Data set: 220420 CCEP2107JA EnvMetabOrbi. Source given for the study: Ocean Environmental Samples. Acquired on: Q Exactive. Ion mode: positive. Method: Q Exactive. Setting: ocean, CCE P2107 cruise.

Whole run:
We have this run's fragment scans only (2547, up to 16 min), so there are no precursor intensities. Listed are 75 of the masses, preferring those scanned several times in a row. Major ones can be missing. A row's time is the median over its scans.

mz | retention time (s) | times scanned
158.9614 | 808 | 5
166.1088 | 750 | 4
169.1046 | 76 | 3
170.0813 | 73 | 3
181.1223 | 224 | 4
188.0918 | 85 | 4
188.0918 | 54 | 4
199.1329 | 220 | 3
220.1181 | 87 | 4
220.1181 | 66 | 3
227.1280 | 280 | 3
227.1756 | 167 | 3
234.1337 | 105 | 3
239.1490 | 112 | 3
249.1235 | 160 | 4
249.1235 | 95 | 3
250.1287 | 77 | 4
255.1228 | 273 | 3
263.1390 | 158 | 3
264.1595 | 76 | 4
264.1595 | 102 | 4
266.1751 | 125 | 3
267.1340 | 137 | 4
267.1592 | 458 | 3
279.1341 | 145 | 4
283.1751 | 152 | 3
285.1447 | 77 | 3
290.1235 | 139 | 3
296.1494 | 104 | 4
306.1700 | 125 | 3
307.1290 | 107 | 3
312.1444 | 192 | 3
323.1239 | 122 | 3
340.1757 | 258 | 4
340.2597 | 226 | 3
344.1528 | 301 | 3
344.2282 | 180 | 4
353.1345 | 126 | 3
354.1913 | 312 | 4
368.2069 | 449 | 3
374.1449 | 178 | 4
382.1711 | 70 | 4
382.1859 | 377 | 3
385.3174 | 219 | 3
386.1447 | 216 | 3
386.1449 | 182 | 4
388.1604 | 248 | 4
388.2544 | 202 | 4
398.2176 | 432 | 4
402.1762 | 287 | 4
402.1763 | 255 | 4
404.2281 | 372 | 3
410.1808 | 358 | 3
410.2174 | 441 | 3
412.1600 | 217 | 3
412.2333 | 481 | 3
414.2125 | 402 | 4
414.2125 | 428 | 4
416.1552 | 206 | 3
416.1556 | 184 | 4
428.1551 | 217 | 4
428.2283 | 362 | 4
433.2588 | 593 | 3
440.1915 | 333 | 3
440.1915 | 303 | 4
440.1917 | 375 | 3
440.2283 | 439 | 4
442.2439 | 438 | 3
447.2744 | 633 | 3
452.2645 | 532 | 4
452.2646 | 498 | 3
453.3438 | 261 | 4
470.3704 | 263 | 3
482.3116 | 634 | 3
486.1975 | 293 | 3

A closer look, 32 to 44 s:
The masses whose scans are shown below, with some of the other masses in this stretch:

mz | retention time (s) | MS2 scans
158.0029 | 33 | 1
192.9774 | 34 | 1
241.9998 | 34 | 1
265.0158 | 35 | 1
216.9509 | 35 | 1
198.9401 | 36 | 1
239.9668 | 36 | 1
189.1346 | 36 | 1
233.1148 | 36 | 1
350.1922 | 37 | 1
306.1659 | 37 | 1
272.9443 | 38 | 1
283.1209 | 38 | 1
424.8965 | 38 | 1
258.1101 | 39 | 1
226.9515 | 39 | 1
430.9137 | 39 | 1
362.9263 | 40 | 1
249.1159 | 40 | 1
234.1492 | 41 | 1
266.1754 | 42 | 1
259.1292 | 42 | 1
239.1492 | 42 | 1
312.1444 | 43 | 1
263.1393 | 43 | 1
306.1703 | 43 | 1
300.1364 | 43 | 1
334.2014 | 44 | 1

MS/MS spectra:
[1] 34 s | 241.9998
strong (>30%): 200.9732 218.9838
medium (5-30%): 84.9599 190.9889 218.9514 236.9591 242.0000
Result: Reads as inorganic or metal-containing ion. Confidence 0.80.

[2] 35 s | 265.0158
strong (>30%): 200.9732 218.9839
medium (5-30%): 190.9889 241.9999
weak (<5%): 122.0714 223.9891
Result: Reads as metal adduct ion. Confidence 0.66.

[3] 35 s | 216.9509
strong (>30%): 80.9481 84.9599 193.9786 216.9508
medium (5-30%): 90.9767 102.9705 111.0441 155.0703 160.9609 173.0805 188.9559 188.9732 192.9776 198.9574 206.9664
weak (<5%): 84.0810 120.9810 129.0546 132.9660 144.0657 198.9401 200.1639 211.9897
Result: Reads as inorganic or metal-containing ion. Confidence 0.80.

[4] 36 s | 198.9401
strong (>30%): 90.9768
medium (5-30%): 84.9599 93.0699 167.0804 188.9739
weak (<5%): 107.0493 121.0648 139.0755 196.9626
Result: Reads as inorganic or metal-containing ion. Confidence 0.80.

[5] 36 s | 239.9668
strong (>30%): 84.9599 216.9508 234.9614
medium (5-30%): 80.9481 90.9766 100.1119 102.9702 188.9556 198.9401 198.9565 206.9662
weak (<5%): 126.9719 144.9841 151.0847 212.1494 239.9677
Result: Reads as inorganic or metal-containing ion. Confidence 0.80.

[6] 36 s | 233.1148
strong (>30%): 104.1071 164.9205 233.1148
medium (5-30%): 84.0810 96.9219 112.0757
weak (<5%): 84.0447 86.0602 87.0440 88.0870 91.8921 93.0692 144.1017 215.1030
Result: The ion is C12H18NaO3+. Another ion of the same compound would help confirm this.

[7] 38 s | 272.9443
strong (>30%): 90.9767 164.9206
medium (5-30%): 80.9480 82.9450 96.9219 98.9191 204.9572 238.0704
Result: Reads as inorganic or metal-containing ion. This scan alone may not settle the call. Confidence 0.78.

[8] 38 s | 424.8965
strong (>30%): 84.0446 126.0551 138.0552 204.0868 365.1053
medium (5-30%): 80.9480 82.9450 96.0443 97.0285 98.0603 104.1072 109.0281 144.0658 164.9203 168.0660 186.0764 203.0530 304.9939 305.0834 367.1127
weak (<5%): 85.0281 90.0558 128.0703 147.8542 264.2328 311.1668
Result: Reads as inorganic or metal-containing ion. This scan alone may not settle the call. Confidence 0.78.

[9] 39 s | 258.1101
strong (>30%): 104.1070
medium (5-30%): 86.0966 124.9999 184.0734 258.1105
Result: Tentative formulas, best first: C8H21NO6P+ 0.72; C10H21KNO4+ 0.13; C13H17NNaO3+ 0.08. Assuming C8H21NO6P+: assigned product ions: 184.0734 C5H15NO4P+, 124.9999 C2H6O4P+, 104.1070 C5H14NO+, 86.0966 C5H12N+. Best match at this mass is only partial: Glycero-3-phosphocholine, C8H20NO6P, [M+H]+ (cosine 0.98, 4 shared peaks).

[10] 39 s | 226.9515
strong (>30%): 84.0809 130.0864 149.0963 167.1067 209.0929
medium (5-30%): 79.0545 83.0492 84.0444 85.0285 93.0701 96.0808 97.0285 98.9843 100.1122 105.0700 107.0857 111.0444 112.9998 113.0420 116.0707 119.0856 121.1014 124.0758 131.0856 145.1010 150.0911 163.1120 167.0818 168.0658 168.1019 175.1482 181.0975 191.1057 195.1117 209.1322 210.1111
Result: Reads as salt cluster ion. This scan alone may not settle the call. Confidence 0.78.

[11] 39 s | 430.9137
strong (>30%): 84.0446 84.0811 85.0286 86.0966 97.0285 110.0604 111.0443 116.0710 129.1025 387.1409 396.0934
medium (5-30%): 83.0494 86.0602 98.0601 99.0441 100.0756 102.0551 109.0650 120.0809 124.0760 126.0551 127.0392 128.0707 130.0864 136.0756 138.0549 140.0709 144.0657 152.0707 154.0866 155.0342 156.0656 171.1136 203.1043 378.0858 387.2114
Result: Reads as salt cluster ion. This scan alone may not settle the call. Confidence 0.78.

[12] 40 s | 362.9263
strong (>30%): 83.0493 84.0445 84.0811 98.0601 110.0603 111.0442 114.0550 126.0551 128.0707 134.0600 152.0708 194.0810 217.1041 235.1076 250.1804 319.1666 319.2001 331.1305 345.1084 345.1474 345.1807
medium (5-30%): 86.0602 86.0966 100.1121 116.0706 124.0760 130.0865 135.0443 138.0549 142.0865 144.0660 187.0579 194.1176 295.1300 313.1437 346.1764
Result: Reads as salt cluster ion. This scan alone may not settle the call. Confidence 0.78.

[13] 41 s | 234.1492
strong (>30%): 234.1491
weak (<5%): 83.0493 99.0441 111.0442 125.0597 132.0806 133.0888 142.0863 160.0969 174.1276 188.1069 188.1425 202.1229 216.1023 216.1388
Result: Mass differences fit H2O to 216.1388, CH4O to 202.1229, C2H6O to 188.1069, C2H4O2 to 174.1276. Assigned ions: 216.1388 C14H18NO+, 202.1229 C13H16NO+, 188.1069 C12H14NO+, 174.1276 C12H16N+, 142.0863 C7H12NO2+, 99.0441 C5H7O2+. The ion is C14H20NO2+. Confidence 0.99.

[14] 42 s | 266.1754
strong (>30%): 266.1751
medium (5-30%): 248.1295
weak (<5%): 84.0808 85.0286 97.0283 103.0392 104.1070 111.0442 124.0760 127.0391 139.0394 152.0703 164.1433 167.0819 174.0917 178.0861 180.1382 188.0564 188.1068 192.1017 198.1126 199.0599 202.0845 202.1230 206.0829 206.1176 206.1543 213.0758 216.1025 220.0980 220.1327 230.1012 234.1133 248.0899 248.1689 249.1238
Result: Mass differences fit C2H6O to 220.1327, C2H4O2 to 206.1543, C5H8 to 198.1126. Fragment formulas: 220.1327 C13H18NO2+, 206.1176 C12H16NO2+, 198.1126 C10H16NO3+, 127.0391 C6H7O3+. Ion formula probably C15H24NO3+.

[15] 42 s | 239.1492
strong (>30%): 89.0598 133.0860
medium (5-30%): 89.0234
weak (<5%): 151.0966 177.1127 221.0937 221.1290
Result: Assigned ions: 89.0598 C4H9O2+, 89.0234 C3H5O3+. Tentatively pentaethylene glycol, OCCOCCOCCOCCOCCO (C10H22O6, [M+H]+). Confidence 0.52.
Possible structures for C10H22O6 [M+H]+ (probability): pentaethylene glycol, OCCOCCOCCOCCOCCO: 52%; something else: 48%

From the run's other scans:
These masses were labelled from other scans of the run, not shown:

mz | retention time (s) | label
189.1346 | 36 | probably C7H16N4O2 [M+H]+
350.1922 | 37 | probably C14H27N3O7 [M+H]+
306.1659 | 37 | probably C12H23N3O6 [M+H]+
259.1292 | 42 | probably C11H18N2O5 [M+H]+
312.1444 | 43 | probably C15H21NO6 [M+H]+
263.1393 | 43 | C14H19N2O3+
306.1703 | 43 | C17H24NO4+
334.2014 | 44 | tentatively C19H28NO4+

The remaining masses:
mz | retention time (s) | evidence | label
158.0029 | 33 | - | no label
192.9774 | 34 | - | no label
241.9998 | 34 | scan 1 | probably an inorganic or metal-containing ion
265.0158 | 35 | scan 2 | probably a metal adduct ion
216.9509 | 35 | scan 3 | probably an inorganic or metal-containing ion
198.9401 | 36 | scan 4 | probably an inorganic or metal-containing ion
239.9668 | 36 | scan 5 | probably an inorganic or metal-containing ion
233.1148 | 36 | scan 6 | probably C12H18NaO3+
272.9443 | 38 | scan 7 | probably an inorganic or metal-containing ion
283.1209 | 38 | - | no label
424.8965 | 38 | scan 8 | probably an inorganic or metal-containing ion
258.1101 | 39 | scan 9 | no label
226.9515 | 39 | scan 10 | probably a salt cluster ion
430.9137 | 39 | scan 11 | probably a salt cluster ion
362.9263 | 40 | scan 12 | probably a salt cluster ion
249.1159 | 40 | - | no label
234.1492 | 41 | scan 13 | C14H20NO2+
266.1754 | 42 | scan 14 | tentatively C15H24NO3+
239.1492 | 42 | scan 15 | tentatively pentaethylene glycol, C10H22O6 [M+H]+, usually a lab contaminant
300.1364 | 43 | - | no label